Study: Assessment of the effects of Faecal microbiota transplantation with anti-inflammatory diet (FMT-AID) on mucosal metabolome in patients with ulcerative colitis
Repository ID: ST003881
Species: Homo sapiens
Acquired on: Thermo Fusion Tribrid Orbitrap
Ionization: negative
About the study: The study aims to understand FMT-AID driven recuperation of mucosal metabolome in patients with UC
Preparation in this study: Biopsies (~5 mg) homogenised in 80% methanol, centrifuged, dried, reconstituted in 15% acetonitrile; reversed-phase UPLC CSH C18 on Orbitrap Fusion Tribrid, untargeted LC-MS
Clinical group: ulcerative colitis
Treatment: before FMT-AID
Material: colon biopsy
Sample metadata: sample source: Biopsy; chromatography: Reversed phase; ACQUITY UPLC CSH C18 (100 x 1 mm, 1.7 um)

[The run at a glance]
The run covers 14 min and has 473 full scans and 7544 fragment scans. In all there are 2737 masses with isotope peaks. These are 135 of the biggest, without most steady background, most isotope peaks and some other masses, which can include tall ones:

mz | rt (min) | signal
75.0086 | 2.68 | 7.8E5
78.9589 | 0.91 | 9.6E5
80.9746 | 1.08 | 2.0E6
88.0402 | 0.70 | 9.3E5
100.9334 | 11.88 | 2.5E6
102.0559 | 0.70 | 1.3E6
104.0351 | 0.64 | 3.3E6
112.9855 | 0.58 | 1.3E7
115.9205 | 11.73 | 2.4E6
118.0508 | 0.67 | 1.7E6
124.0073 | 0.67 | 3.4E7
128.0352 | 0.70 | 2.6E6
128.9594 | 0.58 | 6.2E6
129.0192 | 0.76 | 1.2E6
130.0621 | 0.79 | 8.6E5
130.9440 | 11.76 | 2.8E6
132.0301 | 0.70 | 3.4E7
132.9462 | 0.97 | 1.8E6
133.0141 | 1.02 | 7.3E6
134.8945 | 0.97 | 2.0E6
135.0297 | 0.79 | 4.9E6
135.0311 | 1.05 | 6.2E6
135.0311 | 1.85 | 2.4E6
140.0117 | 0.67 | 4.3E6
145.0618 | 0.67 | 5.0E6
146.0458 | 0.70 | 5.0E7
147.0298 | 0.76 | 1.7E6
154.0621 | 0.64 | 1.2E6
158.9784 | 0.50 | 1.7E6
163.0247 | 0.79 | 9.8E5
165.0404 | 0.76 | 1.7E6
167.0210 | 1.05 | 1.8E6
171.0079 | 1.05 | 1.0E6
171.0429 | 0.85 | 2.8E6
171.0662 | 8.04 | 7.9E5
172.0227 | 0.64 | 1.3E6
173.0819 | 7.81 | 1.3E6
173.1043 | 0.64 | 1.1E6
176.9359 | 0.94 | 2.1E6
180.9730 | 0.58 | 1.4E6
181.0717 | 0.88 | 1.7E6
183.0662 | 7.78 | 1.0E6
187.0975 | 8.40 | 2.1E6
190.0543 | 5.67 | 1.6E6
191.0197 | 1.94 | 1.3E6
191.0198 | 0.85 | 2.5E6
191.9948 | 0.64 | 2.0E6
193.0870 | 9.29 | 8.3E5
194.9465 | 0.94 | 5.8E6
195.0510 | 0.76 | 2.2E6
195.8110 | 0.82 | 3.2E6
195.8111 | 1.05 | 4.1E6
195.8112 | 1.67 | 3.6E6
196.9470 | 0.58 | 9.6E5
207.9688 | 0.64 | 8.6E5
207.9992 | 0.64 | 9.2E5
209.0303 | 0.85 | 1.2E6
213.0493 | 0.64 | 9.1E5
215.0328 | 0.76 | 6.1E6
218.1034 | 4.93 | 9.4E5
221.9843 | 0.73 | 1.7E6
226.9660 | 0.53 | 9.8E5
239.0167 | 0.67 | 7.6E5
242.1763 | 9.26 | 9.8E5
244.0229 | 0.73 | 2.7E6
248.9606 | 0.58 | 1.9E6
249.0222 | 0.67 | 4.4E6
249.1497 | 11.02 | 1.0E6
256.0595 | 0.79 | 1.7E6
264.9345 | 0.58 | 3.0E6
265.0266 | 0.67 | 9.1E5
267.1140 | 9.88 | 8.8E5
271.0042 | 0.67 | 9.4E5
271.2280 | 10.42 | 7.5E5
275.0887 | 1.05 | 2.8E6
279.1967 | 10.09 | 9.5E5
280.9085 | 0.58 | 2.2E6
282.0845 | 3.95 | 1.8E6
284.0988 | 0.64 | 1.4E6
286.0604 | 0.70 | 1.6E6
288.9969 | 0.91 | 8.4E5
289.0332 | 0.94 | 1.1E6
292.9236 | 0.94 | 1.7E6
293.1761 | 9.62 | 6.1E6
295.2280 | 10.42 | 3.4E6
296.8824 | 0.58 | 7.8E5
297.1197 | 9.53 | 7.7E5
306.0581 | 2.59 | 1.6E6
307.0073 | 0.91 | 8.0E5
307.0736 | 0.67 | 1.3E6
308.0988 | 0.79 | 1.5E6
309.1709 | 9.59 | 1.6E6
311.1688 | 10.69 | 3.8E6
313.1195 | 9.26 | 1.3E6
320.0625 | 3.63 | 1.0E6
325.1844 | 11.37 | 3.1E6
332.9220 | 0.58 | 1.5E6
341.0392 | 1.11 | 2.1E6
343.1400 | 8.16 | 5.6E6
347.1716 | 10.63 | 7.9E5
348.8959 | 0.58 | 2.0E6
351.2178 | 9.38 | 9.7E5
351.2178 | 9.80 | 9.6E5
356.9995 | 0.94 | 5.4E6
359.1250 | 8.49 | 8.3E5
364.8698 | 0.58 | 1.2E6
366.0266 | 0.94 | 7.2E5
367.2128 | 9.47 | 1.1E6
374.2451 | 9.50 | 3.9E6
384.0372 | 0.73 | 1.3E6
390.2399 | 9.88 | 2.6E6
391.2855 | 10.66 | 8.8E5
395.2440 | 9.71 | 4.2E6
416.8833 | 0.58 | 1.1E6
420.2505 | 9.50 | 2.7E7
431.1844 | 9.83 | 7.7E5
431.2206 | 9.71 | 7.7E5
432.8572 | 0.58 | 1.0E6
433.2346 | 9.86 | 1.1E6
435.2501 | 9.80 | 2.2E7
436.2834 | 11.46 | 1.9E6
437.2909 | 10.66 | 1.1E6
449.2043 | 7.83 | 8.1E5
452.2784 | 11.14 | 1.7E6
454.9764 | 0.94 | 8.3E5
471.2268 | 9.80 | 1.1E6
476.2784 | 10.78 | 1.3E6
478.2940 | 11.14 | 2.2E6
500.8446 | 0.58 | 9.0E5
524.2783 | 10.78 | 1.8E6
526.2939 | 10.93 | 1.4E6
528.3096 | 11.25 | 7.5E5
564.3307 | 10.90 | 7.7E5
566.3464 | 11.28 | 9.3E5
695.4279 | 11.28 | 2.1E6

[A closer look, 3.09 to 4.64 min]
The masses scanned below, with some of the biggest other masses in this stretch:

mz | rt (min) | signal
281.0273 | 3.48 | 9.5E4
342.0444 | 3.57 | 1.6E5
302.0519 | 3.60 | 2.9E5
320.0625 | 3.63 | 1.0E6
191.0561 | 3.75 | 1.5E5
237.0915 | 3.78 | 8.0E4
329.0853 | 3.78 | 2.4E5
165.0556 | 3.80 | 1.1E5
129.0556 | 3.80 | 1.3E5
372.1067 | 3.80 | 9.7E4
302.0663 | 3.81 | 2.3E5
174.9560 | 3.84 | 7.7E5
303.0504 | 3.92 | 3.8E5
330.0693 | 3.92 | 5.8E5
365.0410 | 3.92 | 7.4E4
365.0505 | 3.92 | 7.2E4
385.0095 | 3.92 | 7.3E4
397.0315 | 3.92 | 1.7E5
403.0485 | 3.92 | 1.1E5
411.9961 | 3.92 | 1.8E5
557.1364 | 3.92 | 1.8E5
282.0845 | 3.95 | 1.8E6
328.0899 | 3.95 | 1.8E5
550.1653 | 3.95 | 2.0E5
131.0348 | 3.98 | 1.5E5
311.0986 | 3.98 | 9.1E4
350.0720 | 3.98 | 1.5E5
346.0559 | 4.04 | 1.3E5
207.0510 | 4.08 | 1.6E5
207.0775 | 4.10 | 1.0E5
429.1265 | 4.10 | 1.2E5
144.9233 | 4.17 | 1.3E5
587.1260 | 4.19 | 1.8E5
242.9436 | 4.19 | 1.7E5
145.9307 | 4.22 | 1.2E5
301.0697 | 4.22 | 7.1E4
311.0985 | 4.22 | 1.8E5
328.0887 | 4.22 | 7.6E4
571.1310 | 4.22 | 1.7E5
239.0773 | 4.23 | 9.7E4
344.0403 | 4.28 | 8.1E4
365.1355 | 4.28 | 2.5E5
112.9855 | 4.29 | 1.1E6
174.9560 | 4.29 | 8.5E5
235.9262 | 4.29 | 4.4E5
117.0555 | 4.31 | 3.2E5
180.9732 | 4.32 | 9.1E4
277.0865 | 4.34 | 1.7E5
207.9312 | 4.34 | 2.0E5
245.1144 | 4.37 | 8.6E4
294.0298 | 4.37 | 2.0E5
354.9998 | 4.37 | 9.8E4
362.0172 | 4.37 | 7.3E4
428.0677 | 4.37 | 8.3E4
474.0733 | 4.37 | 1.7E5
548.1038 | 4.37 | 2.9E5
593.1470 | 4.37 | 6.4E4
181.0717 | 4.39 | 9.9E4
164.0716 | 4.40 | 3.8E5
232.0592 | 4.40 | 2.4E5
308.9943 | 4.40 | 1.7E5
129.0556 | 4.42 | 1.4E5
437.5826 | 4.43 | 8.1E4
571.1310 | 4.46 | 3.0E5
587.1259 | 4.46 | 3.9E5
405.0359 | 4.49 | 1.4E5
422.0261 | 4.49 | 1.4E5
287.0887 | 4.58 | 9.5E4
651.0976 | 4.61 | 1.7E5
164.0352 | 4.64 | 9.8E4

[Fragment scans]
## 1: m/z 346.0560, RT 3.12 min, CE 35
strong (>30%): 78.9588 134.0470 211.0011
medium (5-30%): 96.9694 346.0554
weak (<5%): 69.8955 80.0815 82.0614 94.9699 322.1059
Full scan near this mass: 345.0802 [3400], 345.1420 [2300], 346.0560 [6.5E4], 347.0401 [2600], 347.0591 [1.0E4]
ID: Composition C10H13N5O7P-; not identified further. Class: Purine nucleotides.
Peak formulas, by exact mass:
78.9588 O3P-
96.9694 H2O4P-
134.0470 C5H4N5-
211.0011 C5H8O7P-
346.0554 C10H13N5O7P- (precursor)

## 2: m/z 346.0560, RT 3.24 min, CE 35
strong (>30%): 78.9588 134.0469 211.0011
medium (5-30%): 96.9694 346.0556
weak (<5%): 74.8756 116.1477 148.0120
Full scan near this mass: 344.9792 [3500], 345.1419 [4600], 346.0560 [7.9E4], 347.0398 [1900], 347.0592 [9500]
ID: Composition C10H13N5O7P-; not identified further. Class: Purine nucleotides.
Peak formulas, by exact mass:
78.9588 O3P-
96.9694 H2O4P-
134.0469 C5H4N5-
211.0011 C5H8O7P-
346.0556 C10H13N5O7P- (precursor)

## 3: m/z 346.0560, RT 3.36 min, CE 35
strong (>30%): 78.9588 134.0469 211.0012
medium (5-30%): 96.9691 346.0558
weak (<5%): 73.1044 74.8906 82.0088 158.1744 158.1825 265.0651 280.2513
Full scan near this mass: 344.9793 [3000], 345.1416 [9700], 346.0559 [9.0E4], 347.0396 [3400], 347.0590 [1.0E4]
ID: Composition C10H13N5O7P-; not identified further. Class: Purine nucleotides.
Peak formulas, by exact mass:
78.9588 O3P-
96.9691 H2O4P-
134.0469 C5H4N5-
211.0012 C5H8O7P-
346.0558 C10H13N5O7P- (precursor)

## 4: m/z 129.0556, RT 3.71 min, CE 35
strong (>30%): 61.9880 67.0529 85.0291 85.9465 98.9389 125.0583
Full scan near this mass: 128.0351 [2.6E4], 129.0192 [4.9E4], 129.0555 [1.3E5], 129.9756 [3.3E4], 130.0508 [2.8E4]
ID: Tentative composition C6H9O3-. This scan alone may not settle the call. Much of the strong signal is not assigned to this ion.

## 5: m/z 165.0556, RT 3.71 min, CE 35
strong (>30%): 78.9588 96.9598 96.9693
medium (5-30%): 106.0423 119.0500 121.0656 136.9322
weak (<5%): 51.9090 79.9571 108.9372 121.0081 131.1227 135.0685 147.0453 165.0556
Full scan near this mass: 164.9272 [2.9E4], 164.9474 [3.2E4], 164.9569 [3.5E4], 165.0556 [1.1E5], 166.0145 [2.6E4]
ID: Composition C9H9O3-; not identified further. Much of the strong signal is not assigned to this ion. The spectrum may be mixed.

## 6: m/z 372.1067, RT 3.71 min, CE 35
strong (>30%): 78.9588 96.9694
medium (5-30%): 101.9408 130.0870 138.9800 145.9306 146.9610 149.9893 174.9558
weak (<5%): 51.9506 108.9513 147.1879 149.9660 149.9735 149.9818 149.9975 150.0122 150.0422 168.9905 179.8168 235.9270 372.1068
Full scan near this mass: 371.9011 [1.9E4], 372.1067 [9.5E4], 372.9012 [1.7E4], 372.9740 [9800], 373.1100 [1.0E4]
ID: Ranked ion formulas (unconfirmed): C12H23NO10P-, score 0.79. Top candidate: [M-H]- of C12H24NO10P. If C12H23NO10P-: fragment formulas: 138.9800 C2H4O5P-, 130.0870 C6H12NO2-, 96.9694 H2O4P-, 78.9588 O3P-. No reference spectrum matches.

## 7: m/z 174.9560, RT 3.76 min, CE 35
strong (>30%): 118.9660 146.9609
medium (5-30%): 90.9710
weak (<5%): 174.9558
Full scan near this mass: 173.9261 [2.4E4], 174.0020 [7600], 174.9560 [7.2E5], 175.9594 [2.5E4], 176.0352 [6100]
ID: Likely calcium adduct ion: CaC3H3O6-.

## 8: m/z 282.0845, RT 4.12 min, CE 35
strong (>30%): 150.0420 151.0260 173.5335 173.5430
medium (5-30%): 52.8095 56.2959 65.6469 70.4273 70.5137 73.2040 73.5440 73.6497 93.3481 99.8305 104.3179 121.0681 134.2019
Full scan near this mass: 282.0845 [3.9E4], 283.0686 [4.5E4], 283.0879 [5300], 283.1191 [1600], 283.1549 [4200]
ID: Ion C10H12N5O5-, likely [M-H]- of C10H13N5O5; structure open. Much of the strong signal is not assigned to this ion.

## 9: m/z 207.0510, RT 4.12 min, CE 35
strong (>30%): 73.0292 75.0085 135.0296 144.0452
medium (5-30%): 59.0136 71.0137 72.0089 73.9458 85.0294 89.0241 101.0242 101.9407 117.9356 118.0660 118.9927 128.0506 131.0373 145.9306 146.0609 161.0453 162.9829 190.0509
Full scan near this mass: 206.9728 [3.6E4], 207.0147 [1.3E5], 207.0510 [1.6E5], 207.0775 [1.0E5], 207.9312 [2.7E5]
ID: Tentative composition C7H11O7-. The spectrum may be mixed.
Peak formulas, by exact mass:
59.0136 C2H3O2-
71.0137 C3H3O2-
73.0292 C3H5O2-
75.0085 C2H3O3-
85.0294 C4H5O2-
89.0241 C3H5O3-
101.0242 C4H5O3-
135.0296 C4H7O5- (loss of C3H4O2)
161.0453 C6H9O5- (loss of CH2O2)

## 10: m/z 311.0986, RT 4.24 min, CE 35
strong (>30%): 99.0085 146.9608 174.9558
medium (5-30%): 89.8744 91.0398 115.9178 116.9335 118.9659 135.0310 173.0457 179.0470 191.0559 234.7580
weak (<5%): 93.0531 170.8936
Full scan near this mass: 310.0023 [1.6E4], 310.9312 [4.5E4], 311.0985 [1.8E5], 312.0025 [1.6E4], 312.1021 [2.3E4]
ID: Tentative composition C11H19O10-. Much of the strong signal is not assigned to this ion.

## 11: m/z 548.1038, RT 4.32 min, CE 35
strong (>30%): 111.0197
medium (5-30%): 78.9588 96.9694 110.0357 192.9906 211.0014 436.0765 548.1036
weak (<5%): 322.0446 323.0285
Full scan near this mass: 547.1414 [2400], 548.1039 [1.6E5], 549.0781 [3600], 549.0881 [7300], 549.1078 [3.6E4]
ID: [M-H]- of C18H24N5O13P; a weak lead is Nc1ccn(C2OC(COP(=O)(O)OC3C(CO)OC(n4ccc(=O)[nH]c4=O)C3O)C(O)C2O)c(=O)n1 or something close to it. Class: Pyrimidine nucleotides.
Peak formulas, by exact mass:
78.9588 O3P-
96.9694 H2O4P-
110.0357 C4H4N3O-
111.0197 C4H3N2O2-
192.9906 C5H6O6P-
322.0446 C9H13N3O8P-
436.0765 C14H19N3O11P-
548.1036 C18H23N5O13P- (precursor)
Possible structures for C18H24N5O13P [M-H]- (probability):
0.34 Nc1ccn(C2OC(COP(=O)(O)OC3C(CO)OC(n4ccc(=O)[nH]c4=O)C3O)C(O)C2O)c(=O)n1
0.34 Nc1ccn(C2OC(CO)C(OP(=O)(O)OCC3OC(n4ccc(=O)[nH]c4=O)C(O)C3O)C2O)c(=O)n1
0.03 Nc1ccn(C2OC(COP(=O)(O)OC3C(O)C(CO)OC3n3ccc(=O)[nH]c3=O)C(O)C2O)c(=O)n1
0.29 other

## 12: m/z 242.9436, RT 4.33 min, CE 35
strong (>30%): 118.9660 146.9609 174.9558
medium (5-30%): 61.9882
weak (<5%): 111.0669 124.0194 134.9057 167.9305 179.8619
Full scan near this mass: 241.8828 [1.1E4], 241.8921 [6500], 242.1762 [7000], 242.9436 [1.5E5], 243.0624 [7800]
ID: Reads as inorganic or metal-containing ion. This scan alone may not settle the call.

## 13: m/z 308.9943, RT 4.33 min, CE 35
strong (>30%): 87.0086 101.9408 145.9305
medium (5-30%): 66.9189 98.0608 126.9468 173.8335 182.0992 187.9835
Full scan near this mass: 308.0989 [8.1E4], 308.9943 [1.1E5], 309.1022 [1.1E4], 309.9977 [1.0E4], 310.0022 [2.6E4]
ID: Reads as inorganic or metal-containing ion.

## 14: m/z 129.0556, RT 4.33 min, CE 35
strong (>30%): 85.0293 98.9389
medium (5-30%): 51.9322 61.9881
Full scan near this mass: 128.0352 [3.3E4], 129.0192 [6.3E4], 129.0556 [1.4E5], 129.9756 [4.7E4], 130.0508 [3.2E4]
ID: Tentative composition C6H9O3-. Much of the strong signal is not assigned to this ion.

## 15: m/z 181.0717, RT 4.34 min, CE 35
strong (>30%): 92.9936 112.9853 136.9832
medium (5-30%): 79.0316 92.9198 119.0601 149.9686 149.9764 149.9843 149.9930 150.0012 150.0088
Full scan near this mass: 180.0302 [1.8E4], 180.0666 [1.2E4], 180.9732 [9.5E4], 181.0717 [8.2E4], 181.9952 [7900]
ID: Tentative composition C6H13O6-. This scan alone may not settle the call. Much of the strong signal is not assigned to this ion. The spectrum may be mixed.

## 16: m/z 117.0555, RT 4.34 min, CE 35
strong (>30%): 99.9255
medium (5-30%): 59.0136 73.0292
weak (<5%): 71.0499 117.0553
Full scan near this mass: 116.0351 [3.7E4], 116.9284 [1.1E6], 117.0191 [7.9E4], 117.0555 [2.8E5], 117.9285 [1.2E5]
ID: Formula: undetermined. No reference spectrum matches. The spectrum may be mixed.

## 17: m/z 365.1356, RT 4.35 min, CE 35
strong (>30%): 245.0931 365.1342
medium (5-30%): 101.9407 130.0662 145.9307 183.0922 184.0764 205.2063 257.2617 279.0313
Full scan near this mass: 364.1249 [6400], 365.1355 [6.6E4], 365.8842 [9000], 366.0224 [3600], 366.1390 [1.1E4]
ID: [M-H]- of C17H22N2O7; a weak lead is Tryptophan 2-C-mannoside, NC(Cc1c(C2OC(CO)C(O)C(O)C2O)[nH]c2ccccc12)C(=O)O or something close to it.
Peak formulas, by exact mass:
130.0662 C9H8N-
183.0922 C12H11N2-
184.0764 C12H10NO-
245.0931 C13H13N2O3-
365.1342 C17H21N2O7- (precursor)
Possible structures for C17H22N2O7 [M-H]- (probability):
0.21 Tryptophan 2-C-mannoside, NC(Cc1c(C2OC(CO)C(O)C(O)C2O)[nH]c2ccccc12)C(=O)O
0.08 O=C(O)C1Cc2c([nH]c3ccccc23)C(C(O)C(O)C(O)C(O)CO)N1
0.03 O=CC(NC(Cc1c[nH]c2ccccc12)C(=O)O)C(O)C(O)C(O)CO (in silico)
0.68 other

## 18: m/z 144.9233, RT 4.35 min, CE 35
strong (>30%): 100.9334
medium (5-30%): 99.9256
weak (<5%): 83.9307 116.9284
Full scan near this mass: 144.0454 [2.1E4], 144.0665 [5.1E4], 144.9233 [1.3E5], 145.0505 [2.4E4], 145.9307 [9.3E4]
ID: Reads as inorganic or metal-containing ion.

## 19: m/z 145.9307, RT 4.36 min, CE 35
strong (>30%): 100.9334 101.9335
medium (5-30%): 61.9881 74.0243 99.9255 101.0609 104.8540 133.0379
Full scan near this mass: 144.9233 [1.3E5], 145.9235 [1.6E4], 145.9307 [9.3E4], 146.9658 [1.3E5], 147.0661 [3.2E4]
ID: Reads as inorganic or metal-containing ion.

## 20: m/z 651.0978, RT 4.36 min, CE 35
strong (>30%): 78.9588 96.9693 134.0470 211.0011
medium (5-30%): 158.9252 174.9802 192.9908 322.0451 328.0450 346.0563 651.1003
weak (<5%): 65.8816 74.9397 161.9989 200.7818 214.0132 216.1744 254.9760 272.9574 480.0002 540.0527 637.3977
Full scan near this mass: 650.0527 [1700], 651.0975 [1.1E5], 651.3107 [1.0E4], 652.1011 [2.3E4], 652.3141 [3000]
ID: Ion C19H25N8O14P2-, likely [M-H]- of C19H26N8O14P2; structure open. Class: Pyrimidine nucleotides.
Peak formulas, by exact mass:
78.9588 O3P-
96.9693 H2O4P-
134.0470 C5H4N5-
174.9802 C5H4O5P-
192.9908 C5H6O6P-
211.0011 C5H8O7P-
651.1003 C19H25N8O14P2- (precursor)
Possible structures for C19H26N8O14P2 [M-H]- (probability):
0.17 Nc1ccn(C2OC(COP(=O)(O)OC3C(CO)OC(n4cnc5c(N)ncnc54)C3O)C(OP(=O)(O)O)C2O)c(=O)n1
0.06 Nc1ccn(C2OC(COP(=O)(O)OC3C(COP(=O)(O)O)OC(n4cnc5c(N)ncnc54)C3O)C(O)C2O)c(=O)n1
0.05 Nc1ccn(C2OC(CO)C(OP(=O)(O)OCC3OC(n4cnc5c(N)ncnc54)C(O)C3OP(=O)(O)O)C2O)c(=O)n1 (in silico)
0.04 Nc1ccn(C2OC(COP(=O)(O)OC3C(CO)OC(n4cnc5c(N)ncnc54)C3OP(=O)(O)O)C(O)C2O)c(=O)n1
0.68 other

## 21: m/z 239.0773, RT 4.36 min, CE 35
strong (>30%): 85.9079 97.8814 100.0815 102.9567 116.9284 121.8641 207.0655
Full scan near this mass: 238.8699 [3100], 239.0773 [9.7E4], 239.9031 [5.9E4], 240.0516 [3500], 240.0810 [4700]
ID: Tentative composition C8H15O8-. This scan alone may not settle the call. Much of the strong signal is not assigned to this ion.

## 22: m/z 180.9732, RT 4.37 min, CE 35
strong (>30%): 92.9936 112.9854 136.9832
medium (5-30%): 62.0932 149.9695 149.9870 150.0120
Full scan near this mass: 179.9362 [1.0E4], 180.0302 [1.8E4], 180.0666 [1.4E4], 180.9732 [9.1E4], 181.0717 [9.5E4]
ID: Tentatively Trifluoroacetic acid, O=C(O)C(F)(F)F (C2HF3O2, [M-H+HCOONa]-). This ion alone may not settle the call. The spectrum may be mixed.
Peak formulas, by exact mass:
112.9854 C2F3O2- (loss of CHNaO2)
136.9832 C2HF3NaO2- (loss of CO2)

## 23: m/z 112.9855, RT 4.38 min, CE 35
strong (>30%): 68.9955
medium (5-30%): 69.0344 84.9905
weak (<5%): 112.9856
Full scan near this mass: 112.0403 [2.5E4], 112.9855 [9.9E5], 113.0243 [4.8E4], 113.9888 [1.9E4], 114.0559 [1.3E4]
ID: [M-H]- of C2HF3O2, probably Trifluoroacetic acid, O=C(O)C(F)(F)F. Class: Carboxylic acids and derivatives.
Peak formulas, by exact mass:
68.9955 CF3- (loss of CO2)
84.9905 CF3O- (loss of CO)
112.9856 C2F3O2- (precursor)
Possible structures for C2HF3O2 [M-H]- (probability):
0.81 Trifluoroacetic acid, O=C(O)C(F)(F)F
0.19 other

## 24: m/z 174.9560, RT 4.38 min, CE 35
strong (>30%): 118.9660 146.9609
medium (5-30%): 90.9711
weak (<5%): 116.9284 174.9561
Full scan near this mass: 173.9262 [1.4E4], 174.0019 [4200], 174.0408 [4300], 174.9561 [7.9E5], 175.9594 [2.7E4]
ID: Likely calcium adduct ion: CaC3H3O6-.

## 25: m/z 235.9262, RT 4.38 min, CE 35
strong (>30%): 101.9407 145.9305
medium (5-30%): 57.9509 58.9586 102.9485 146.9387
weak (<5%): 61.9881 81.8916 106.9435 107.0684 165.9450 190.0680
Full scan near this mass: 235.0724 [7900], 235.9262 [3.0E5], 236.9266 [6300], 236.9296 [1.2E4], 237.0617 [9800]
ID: Reads as inorganic or metal-containing ion.

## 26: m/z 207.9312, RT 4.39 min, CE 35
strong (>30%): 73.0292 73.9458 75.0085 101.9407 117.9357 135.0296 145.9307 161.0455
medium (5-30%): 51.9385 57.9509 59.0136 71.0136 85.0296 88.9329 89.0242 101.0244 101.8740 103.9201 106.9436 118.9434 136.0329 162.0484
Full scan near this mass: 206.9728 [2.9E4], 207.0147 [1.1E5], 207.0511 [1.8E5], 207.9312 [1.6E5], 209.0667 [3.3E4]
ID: Likely iron adduct ion: FeC3H4O7-.

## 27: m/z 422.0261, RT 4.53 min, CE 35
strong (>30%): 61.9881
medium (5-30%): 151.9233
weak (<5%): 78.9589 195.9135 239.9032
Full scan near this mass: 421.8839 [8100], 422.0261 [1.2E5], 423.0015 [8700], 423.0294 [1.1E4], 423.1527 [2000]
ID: Ranked ion formulas (unconfirmed): C10H18NO13P2-, score 0.72. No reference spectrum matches.

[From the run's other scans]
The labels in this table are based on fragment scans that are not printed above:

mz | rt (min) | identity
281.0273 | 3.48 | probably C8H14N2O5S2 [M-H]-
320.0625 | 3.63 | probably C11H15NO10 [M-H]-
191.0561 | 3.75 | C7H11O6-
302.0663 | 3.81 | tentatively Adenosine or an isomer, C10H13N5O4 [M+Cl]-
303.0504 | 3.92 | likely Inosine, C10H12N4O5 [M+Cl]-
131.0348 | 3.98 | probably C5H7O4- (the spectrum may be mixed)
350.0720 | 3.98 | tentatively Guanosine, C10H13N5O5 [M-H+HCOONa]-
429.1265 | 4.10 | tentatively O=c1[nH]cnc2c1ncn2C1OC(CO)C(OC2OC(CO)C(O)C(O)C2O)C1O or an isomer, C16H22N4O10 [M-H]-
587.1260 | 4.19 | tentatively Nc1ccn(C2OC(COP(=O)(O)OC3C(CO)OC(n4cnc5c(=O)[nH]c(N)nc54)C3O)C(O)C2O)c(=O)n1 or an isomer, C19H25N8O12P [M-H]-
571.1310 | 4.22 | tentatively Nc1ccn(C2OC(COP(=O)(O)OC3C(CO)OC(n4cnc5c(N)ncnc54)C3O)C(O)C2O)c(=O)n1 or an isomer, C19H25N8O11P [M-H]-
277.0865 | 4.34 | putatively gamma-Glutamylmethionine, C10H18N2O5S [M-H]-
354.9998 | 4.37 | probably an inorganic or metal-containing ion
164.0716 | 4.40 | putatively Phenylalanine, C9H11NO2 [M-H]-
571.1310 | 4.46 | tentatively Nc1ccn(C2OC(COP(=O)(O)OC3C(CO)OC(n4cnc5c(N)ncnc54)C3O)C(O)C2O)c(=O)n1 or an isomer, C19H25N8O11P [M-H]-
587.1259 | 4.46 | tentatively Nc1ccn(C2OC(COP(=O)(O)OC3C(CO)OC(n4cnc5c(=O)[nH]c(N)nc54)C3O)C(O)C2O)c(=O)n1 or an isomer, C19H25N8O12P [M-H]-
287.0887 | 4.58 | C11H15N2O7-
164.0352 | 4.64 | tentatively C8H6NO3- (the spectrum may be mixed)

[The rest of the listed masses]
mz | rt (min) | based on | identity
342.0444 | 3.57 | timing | probably [M+Na-2H]- of the molecule that gives 320.0625 (C11H15NO10)
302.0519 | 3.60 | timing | probably [M-H-H2O]- of the molecule that gives 320.0625 (C11H15NO10)
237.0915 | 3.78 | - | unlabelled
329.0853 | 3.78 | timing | probably [M+NO3]- of the molecule that gives 302.0663 (tentatively Adenosine or an isomer)
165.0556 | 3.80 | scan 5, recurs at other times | probably C9H9O3- (the spectrum may be mixed) (perhaps background, or a peak's tail)
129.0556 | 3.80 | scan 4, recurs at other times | tentatively C6H9O3- (the spectrum may be mixed) (perhaps background, or a peak's tail)
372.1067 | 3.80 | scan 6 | unlabelled
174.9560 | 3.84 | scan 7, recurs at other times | probably a calcium adduct ion (perhaps background, or a peak's tail)
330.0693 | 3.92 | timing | probably [M+NO3]- of the molecule that gives 303.0504 (likely Inosine)
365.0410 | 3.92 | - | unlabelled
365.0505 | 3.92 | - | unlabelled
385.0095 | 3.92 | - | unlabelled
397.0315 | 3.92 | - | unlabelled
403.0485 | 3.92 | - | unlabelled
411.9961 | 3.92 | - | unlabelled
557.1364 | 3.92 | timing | probably [2M+Na-2H]- of the molecule that gives 303.0504 (likely Inosine)
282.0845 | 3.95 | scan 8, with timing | probably [M-H]- of the molecule that gives 350.0720 (tentatively Guanosine)
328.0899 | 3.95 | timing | probably [M+HCOO]- of the molecule that gives 350.0720 (tentatively Guanosine)
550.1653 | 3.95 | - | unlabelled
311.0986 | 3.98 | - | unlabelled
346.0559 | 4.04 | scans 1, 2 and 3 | C10H13N5O7P-
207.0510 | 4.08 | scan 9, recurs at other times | tentatively C7H11O7- (the spectrum may be mixed) (perhaps background, or a peak's tail)
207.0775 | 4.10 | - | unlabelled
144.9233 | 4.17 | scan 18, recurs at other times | probably an inorganic or metal-containing ion (perhaps background, or a peak's tail)
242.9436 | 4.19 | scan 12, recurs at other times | probably an inorganic or metal-containing ion (perhaps background, or a peak's tail)
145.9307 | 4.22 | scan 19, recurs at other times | probably an inorganic or metal-containing ion (perhaps background, or a peak's tail)
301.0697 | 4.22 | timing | probably [M+Cl]- of the molecule that gives 311.0985 (tentatively C10H18O8)
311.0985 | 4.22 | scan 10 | tentatively C11H19O10- (the spectrum may be mixed), which with 301.0697 and 328.0887 fits [M+HCOO]- of C10H18O8
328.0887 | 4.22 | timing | probably [M+NO3]- of the molecule that gives 311.0985 (tentatively C10H18O8)
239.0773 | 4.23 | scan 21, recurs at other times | tentatively C8H15O8- (the spectrum may be mixed) (perhaps background, or a peak's tail)
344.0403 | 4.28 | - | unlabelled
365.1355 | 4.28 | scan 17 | tentatively Tryptophan 2-C-mannoside or an isomer, C17H22N2O7 [M-H]-
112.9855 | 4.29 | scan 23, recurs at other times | likely Trifluoroacetic acid, C2HF3O2 [M-H]-, usually a lab contaminant (perhaps background, or a peak's tail)
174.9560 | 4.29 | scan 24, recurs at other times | probably a calcium adduct ion (perhaps background, or a peak's tail)
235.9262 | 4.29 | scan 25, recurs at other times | probably an inorganic or metal-containing ion (perhaps background, or a peak's tail)
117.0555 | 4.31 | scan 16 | unlabelled
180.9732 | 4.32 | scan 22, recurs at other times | tentatively Trifluoroacetic acid, C2HF3O2 [M-H+HCOONa]- (the spectrum may be mixed), usually a lab contaminant (perhaps background, or a peak's tail)
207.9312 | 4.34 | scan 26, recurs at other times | probably an iron adduct ion (perhaps background, or a peak's tail)
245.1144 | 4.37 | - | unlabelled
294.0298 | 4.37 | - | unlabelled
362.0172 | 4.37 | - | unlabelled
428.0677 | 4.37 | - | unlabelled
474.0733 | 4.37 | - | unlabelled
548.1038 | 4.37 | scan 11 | tentatively Nc1ccn(C2OC(COP(=O)(O)OC3C(CO)OC(n4ccc(=O)[nH]c4=O)C3O)C(O)C2O)c(=O)n1 or an isomer, C18H24N5O13P [M-H]-
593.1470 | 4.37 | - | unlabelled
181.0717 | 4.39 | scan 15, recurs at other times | tentatively C6H13O6- (the spectrum may be mixed) (perhaps background, or a peak's tail)
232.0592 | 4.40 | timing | probably [M-H+HCOONa]- of the molecule that gives 164.0716 (putatively Phenylalanine)
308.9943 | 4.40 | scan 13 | probably an inorganic or metal-containing ion
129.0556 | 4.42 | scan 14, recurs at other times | tentatively C6H9O3- (the spectrum may be mixed) (perhaps background, or a peak's tail)
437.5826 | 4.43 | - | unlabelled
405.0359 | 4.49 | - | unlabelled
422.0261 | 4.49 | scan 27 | unlabelled
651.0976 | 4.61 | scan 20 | probably C19H26N8O14P2 [M-H]-

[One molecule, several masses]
- At 3.63 min, 3 masses probably come from one molecule, C11H15NO10: 320.0625 [M-H]-, 342.0444 [M+Na-2H]- and 302.0519 [M-H-H2O]-.
- At 3.81 min, 2 masses probably come from one molecule, tentatively Adenosine or an isomer (C10H13N5O4): 302.0663 [M+Cl]- and 329.0853 [M+NO3]-.
- At 3.92 min, 3 masses probably come from one molecule, likely Inosine (C10H12N4O5): 303.0504 [M+Cl]-, 330.0693 [M+NO3]- and 557.1364 [2M+Na-2H]-.
- At 3.98 min, 3 masses probably come from one molecule, tentatively Guanosine (C10H13N5O5): 350.0720 [M-H+HCOONa]-, 282.0845 [M-H]- and 328.0899 [M+HCOO]-.
- At 4.22 min, 3 masses probably come from one molecule, C10H18O8: 311.0985 [M+HCOO]-, 301.0697 [M+Cl]- and 328.0887 [M+NO3]-.
- At 4.40 min, 2 masses probably come from one molecule, putatively Phenylalanine (C9H11NO2): 164.0716 [M-H]- and 232.0592 [M-H+HCOONa]-.